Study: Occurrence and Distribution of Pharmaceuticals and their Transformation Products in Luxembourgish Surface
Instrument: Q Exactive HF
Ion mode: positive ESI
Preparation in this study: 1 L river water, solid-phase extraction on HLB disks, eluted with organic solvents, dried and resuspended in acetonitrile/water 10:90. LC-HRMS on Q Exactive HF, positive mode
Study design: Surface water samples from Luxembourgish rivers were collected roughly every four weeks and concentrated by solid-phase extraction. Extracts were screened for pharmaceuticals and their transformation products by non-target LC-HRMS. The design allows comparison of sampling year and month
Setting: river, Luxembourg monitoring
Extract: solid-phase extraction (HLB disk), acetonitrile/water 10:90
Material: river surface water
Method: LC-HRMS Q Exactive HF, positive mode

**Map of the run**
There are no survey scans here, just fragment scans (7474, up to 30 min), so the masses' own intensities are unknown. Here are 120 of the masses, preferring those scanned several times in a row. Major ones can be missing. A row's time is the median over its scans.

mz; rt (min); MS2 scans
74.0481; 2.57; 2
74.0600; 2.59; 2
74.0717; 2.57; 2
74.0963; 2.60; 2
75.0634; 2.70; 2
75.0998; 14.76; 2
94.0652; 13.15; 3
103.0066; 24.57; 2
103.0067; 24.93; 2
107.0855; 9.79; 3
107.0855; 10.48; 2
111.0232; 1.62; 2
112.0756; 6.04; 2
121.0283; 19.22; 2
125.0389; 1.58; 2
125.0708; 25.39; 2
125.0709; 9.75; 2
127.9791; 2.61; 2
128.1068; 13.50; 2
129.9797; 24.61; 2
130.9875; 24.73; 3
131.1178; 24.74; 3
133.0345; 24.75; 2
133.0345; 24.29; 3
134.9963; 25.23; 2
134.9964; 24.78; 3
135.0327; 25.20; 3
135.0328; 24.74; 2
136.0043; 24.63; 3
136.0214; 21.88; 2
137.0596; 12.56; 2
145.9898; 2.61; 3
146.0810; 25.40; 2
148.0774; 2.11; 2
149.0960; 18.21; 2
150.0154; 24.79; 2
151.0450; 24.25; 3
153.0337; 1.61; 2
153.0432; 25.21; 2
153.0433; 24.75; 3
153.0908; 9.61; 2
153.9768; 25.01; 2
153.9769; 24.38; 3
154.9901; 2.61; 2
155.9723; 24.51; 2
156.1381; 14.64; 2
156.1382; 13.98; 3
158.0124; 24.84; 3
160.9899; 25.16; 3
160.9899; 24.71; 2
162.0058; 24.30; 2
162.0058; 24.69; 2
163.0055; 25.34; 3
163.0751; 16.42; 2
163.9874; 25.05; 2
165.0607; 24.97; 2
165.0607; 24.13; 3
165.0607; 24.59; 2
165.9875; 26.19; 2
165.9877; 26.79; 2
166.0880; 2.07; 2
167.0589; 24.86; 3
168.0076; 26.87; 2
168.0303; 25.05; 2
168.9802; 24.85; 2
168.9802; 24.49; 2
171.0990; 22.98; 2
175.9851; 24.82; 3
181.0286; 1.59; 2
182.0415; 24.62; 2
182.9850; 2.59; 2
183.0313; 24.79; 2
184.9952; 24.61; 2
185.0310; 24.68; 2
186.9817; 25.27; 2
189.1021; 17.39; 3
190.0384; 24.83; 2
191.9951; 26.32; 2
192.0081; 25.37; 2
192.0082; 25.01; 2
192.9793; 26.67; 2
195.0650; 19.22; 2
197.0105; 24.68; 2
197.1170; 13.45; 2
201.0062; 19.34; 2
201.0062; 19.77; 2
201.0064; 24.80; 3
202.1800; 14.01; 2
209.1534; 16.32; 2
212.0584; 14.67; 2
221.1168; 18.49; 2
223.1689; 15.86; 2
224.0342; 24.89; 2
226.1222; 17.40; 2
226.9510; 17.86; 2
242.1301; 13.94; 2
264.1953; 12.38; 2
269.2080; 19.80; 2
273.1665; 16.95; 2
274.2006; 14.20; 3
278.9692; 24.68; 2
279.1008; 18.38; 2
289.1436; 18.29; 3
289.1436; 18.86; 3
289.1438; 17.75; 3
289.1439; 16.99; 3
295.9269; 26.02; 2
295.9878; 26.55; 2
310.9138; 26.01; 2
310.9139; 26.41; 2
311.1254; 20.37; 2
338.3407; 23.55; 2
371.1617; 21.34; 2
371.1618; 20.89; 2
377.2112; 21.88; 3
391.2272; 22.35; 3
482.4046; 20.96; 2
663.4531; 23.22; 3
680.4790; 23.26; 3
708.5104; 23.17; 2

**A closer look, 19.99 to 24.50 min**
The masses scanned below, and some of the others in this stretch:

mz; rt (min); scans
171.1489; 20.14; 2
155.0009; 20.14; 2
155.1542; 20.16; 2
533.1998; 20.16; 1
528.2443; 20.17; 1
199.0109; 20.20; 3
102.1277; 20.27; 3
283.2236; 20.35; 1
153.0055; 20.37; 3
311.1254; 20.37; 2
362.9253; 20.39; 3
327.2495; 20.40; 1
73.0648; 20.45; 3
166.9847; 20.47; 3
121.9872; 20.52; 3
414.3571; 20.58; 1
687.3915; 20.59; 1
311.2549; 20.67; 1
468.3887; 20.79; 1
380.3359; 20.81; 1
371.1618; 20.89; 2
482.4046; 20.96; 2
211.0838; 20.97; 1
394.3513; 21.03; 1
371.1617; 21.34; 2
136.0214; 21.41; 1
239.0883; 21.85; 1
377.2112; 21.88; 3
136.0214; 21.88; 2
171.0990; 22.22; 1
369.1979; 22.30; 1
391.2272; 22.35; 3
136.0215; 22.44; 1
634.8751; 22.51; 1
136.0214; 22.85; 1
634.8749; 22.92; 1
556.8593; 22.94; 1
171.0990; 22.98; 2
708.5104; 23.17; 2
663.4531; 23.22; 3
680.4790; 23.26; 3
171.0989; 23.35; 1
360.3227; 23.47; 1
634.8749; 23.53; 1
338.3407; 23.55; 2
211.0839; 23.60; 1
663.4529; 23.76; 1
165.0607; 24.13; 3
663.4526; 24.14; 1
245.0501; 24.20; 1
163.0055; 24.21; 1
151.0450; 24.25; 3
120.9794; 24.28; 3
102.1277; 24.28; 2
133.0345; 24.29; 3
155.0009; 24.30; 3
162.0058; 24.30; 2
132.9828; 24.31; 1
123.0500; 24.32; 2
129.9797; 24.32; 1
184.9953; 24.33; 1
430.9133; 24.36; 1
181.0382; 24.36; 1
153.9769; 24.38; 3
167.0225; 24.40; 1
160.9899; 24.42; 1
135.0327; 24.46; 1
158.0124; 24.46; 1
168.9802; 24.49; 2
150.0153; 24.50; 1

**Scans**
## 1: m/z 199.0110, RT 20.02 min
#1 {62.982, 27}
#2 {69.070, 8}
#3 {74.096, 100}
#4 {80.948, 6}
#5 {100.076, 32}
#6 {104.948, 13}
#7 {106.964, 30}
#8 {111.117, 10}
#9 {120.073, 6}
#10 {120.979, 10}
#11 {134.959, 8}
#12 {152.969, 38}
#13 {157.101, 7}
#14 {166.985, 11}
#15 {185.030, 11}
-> Reads as inorganic or metal-containing ion.

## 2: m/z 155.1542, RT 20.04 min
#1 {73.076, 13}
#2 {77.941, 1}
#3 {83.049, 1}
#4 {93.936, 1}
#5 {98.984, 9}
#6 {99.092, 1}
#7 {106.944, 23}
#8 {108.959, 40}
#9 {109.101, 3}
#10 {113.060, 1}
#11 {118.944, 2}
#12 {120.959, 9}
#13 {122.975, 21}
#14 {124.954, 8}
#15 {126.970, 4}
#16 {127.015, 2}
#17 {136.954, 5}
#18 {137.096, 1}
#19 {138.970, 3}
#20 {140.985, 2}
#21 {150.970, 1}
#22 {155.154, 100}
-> Fragments with one fitting formula: 109.101 C8H13+, 73.076 C3H9N2+.

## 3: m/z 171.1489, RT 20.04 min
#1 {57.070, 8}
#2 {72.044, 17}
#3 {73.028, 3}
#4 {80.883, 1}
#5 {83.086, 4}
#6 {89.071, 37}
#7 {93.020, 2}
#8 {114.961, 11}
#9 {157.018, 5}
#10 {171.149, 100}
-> [M+H]+ of C9H18N2O, probably 3-Cyclohexyl-1,1-dimethylurea, CN(C)C(=O)NC1CCCCC1.
Peaks: m/z 57.070 C4H9+; m/z 72.044 C3H6NO+ (C6H13N lost); m/z 83.086 C6H11+ (*C1CCCCC1); m/z 89.071 C3H9N2O+ (C6H10 lost); m/z 171.149 precursor
Ranked candidates for C9H18N2O [M+H]+: 3-Cyclohexyl-1,1-dimethylurea, CN(C)C(=O)NC1CCCCC1 73%; none of these 27%

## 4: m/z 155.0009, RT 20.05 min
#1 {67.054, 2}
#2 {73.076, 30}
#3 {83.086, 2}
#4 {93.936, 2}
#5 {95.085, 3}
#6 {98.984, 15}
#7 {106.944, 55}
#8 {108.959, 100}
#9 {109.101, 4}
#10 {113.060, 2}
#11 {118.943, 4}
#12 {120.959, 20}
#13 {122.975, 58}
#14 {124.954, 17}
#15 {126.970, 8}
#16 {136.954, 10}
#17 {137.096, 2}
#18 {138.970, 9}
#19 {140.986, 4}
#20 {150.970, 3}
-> Precursor loses CH4O to 122.975, C2H6O to 108.959.

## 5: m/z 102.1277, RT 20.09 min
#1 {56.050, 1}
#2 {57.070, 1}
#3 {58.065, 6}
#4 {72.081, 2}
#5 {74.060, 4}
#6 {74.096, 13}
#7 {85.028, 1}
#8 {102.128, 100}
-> [M+H]+ of C6H15N, probably Triethylamine, CCN(CC)CC. Likely class: Organonitrogen compounds.
Peaks: m/z 57.070 C4H9+ (C2H7N lost); m/z 58.065 C3H8N+ (C3H8 lost); m/z 72.081 C4H10N+ (C2H6 lost); m/z 74.096 C4H12N+ (C2H4 lost); m/z 102.128 precursor
Ranked candidates for C6H15N [M+H]+: Triethylamine, CCN(CC)CC 76%; none of these 24%

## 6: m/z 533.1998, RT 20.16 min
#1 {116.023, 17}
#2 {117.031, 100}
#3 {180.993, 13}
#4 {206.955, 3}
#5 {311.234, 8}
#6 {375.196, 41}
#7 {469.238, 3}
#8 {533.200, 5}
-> Likely formula C26H38O6S2 ([M+Na]+, ion C26H38NaO6S2+).
Peaks: m/z 116.023 C6H5NaO+•; m/z 117.031 C6H6NaO+; m/z 180.993 C6H6NaO3S+; m/z 311.234 C20H32NaO+; m/z 533.200 precursor
Ranked candidates for C26H38O6S2 [M+Na]+: CCCCCCCCCCCCCC(S(=O)(=O)Oc1ccccc1)S(=O)(=O)Oc1ccccc1 (in silico) 14%; none of these 86%

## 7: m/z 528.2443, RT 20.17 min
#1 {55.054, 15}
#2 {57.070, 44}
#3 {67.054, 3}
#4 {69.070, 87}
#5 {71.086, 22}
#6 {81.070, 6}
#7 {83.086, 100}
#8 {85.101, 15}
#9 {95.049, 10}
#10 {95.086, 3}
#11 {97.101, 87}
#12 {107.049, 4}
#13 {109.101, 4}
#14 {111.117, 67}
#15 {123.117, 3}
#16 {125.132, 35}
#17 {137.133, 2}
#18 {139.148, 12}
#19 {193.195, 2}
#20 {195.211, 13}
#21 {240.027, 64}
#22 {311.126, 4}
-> Appears at about the same time as scan 6, and the two masses fit one molecule, C26H38O6S2, as [M+Na]+ there and [M+NH4]+ here. That would make the ion C26H42NO6S2+.
Peaks: m/z 55.054 C4H7+; m/z 57.070 C4H9+; m/z 69.070 C5H9+; m/z 71.086 C5H11+; m/z 81.070 C6H9+; m/z 83.086 C6H11+; m/z 85.101 C6H13+; m/z 95.049 C6H7O+; m/z 97.101 C7H13+; m/z 109.101 C8H13+; m/z 111.117 C8H15+; m/z 125.132 C9H17+; m/z 139.148 C10H19+; m/z 195.211 C14H27+

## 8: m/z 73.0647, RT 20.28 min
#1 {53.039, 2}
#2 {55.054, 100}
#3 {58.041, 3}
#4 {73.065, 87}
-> Likely formula C4H8O ([M+H]+, ion C4H9O+). Likely class: Organooxygen compounds.
Peaks: m/z 55.054 C4H7+ (H2O lost); m/z 73.065 precursor
Ranked candidates for C4H8O [M+H]+: Butanone, CCC(C)=O 47%; 2-methylpropanal, CC(C)C=O 11%; none of these 42%

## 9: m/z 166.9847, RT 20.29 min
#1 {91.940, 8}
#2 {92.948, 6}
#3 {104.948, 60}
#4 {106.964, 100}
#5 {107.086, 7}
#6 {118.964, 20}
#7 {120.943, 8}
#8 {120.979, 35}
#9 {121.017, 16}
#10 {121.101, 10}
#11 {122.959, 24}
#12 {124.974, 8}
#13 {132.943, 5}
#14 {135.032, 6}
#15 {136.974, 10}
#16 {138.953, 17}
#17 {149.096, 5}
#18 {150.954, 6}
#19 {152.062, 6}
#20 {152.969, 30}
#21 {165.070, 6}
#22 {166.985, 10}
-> Reads as inorganic or metal-containing ion.

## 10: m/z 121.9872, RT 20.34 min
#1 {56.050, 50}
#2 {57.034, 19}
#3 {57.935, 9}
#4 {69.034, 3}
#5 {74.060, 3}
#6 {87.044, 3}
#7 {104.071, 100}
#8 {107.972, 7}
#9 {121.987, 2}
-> Reads as inorganic or metal-containing ion. This scan alone may not settle the call.

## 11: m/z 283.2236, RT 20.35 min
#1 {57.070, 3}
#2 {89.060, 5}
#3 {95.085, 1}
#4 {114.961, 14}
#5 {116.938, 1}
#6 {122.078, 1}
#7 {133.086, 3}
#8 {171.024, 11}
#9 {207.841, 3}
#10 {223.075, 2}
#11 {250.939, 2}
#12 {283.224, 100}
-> Composition C15H32NaO3+; not identified further. This ion alone may not settle the call.

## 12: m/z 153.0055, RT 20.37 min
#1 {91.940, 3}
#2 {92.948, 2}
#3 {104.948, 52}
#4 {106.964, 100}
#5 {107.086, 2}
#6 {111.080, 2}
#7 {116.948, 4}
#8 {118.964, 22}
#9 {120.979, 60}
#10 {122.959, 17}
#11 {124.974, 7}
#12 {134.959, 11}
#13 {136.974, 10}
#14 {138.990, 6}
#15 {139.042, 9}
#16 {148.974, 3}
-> Reads as inorganic or metal-containing ion.

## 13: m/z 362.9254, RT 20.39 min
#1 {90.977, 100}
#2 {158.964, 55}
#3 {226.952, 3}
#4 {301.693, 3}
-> Reads as salt cluster ion.

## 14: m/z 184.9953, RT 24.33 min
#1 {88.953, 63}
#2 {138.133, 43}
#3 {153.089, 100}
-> Tentative composition C5H5N4S2+.

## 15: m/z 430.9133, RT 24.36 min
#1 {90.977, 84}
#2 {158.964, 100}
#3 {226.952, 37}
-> Reads as salt cluster ion.

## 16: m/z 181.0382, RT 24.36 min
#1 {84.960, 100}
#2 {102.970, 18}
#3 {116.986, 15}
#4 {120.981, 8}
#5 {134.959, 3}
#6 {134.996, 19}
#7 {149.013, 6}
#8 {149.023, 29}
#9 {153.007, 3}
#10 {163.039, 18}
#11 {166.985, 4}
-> Likely calcium adduct ion: CaC4H13O5+.

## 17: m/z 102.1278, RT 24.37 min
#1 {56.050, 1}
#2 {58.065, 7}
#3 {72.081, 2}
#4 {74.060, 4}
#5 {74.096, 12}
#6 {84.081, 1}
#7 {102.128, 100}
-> [M+H]+ of C6H15N, probably Triethylamine, CCN(CC)CC.
Peaks: m/z 58.065 C3H8N+ (C3H8 lost); m/z 72.081 C4H10N+ (C2H6 lost); m/z 74.096 C4H12N+ (C2H4 lost); m/z 102.128 precursor
Ranked candidates for C6H15N [M+H]+: Triethylamine, CCN(CC)CC 76%; none of these 24%

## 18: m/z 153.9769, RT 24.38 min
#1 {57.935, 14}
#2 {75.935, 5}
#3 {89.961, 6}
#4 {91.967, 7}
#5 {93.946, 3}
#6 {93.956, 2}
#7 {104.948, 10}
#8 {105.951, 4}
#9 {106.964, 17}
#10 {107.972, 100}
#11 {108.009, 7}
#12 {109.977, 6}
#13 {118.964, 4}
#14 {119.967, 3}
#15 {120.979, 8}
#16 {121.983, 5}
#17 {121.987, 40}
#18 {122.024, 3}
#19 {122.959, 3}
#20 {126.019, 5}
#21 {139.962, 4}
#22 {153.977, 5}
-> Reads as inorganic or metal-containing ion.

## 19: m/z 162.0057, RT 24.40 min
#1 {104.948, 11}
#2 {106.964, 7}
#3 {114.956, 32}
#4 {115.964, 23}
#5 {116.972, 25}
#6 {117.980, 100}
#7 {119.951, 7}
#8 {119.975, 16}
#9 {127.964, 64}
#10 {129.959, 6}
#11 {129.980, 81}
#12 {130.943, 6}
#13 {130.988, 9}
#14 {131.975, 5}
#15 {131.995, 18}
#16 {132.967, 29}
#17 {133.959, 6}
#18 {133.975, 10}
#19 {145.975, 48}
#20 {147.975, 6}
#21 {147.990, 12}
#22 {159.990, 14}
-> Reads as inorganic or metal-containing ion.

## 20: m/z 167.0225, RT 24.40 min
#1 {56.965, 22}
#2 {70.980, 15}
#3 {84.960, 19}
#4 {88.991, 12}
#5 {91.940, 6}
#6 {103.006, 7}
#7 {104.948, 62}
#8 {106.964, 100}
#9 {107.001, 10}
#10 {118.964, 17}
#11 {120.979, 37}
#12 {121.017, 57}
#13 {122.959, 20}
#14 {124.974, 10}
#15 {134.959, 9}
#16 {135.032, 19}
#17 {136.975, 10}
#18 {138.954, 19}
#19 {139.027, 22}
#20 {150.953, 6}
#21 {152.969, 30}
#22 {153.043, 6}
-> Reads as inorganic or metal-containing ion.

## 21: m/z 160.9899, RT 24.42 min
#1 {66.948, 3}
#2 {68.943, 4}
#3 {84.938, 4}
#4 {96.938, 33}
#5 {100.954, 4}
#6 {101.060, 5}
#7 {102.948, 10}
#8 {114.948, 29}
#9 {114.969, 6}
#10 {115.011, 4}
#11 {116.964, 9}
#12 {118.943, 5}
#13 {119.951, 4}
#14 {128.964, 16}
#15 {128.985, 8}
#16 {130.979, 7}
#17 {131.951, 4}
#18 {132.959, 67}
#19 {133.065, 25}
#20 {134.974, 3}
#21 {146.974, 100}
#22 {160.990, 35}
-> Reads as inorganic or metal-containing ion.

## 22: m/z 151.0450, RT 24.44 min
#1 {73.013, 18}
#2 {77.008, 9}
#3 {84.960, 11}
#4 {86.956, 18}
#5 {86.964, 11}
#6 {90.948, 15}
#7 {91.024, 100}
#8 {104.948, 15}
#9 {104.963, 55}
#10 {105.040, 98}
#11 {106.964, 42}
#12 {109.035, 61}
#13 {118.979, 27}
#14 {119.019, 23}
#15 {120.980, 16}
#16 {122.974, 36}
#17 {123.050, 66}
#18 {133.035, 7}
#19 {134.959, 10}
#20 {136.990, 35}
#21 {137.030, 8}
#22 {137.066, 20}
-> Precursor loses CO to 123.050, C2H2O to 109.035, CH2O2 to 105.040, C2H4O2 to 91.024.

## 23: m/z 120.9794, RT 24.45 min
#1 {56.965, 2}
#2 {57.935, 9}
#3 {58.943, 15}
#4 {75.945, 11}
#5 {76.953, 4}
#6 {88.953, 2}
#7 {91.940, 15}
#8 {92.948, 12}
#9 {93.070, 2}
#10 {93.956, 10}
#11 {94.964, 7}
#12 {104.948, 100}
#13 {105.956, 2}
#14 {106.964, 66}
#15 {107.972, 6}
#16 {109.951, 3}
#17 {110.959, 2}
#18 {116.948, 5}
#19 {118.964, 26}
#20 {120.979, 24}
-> Reads as inorganic or metal-containing ion.

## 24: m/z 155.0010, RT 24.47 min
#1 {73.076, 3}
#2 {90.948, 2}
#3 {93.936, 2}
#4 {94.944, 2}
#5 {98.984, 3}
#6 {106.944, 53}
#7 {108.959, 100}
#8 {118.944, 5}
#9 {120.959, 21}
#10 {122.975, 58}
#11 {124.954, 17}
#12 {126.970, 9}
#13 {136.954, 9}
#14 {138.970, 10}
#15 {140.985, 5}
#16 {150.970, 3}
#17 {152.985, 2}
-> Precursor loses CH4O to 122.975, C2H6O to 108.959.

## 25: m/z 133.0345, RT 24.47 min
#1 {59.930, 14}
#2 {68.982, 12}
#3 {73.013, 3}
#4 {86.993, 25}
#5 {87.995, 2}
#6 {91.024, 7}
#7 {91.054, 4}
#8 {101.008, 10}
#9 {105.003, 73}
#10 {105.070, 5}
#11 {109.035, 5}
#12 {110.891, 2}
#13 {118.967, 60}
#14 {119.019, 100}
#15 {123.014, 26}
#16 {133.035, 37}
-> Likely magnesium adduct ion: MgC3H9O4+.

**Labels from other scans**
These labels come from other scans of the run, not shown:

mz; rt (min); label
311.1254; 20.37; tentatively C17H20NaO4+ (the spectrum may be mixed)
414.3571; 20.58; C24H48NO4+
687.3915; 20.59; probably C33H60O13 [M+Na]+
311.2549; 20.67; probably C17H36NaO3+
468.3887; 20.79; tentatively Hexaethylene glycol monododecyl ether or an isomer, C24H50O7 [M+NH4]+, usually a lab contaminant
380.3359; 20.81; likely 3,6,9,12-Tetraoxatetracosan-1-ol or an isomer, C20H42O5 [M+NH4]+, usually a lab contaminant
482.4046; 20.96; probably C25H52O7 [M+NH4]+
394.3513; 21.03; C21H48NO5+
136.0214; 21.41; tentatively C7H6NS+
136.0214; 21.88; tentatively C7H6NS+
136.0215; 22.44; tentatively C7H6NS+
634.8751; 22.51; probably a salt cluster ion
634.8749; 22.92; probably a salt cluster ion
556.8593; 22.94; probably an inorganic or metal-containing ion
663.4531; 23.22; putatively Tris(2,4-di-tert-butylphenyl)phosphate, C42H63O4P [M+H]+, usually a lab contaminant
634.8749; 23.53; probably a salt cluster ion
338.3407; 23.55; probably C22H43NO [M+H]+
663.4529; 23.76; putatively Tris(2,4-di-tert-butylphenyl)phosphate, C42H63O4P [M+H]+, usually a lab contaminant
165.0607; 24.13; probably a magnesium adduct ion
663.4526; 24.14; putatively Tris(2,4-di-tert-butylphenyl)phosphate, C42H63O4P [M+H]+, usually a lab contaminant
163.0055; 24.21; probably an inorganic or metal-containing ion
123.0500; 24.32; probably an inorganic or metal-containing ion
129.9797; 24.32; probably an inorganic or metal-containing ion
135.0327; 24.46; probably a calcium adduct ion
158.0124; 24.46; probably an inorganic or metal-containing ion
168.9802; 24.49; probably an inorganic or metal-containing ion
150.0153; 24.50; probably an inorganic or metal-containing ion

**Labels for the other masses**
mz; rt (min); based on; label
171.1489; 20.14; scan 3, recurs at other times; likely 3-Cyclohexyl-1,1-dimethylurea, C9H18N2O [M+H]+ (perhaps background, or a peak's tail)
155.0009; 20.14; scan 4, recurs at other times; unknown (perhaps background, or a peak's tail)
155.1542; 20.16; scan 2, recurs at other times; unknown (perhaps background, or a peak's tail)
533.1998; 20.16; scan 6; probably C26H38O6S2 [M+Na]+
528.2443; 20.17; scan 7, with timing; probably [M+NH4]+ of the molecule that gives 533.1998 (C26H38O6S2)
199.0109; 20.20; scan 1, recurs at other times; probably an inorganic or metal-containing ion (perhaps background, or a peak's tail)
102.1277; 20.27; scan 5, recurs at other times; likely Triethylamine, C6H15N [M+H]+, usually a lab contaminant (perhaps background, or a peak's tail)
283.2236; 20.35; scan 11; probably C15H32NaO3+
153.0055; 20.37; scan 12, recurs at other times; probably an inorganic or metal-containing ion (perhaps background, or a peak's tail)
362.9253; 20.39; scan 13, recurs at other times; probably a salt cluster ion (perhaps background, or a peak's tail)
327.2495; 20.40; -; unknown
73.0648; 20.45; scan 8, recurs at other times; probably C4H8O [M+H]+ (perhaps background, or a peak's tail)
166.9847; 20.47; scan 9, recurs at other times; probably an inorganic or metal-containing ion (perhaps background, or a peak's tail)
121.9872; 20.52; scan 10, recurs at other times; probably an inorganic or metal-containing ion (perhaps background, or a peak's tail)
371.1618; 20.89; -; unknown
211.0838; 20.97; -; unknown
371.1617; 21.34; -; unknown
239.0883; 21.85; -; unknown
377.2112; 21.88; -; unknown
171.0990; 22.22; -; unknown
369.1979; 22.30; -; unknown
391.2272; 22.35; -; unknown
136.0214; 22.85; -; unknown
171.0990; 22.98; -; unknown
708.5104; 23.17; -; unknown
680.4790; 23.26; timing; probably [M+NH4]+ of the molecule that gives 663.4531 (putatively Tris(2,4-di-tert-butylphenyl)phosphate), usually a lab contaminant
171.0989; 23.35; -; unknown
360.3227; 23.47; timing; probably [M+Na]+ of the molecule that gives 338.3407 (C22H43NO)
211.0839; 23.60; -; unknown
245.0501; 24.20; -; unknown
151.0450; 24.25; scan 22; unknown
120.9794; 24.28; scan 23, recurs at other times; probably an inorganic or metal-containing ion (perhaps background, or a peak's tail)
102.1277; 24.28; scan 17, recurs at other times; likely Triethylamine, C6H15N [M+H]+, usually a lab contaminant (perhaps background, or a peak's tail)
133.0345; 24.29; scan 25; probably a magnesium adduct ion
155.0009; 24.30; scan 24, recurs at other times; unknown (perhaps background, or a peak's tail)
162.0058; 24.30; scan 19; probably an inorganic or metal-containing ion
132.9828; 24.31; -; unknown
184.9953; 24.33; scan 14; tentatively C5H5N4S2+
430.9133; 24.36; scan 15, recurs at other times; probably a salt cluster ion (perhaps background, or a peak's tail)
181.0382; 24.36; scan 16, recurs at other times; probably a calcium adduct ion (perhaps background, or a peak's tail)
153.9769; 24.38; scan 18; probably an inorganic or metal-containing ion
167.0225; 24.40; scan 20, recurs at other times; probably an inorganic or metal-containing ion (perhaps background, or a peak's tail)
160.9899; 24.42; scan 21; probably an inorganic or metal-containing ion

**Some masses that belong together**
- At 20.16 min, 2 masses probably come from one molecule, C26H38O6S2: 533.1998 [M+Na]+ and 528.2443 [M+NH4]+.
- At 23.22 min, 2 masses probably come from one molecule, putatively Tris(2,4-di-tert-butylphenyl)phosphate (C42H63O4P), usually a lab contaminant: 663.4531 [M+H]+ and 680.4790 [M+NH4]+.
- At 23.55 min, 2 masses probably come from one molecule, C22H43NO: 338.3407 [M+H]+ and 360.3227 [M+Na]+.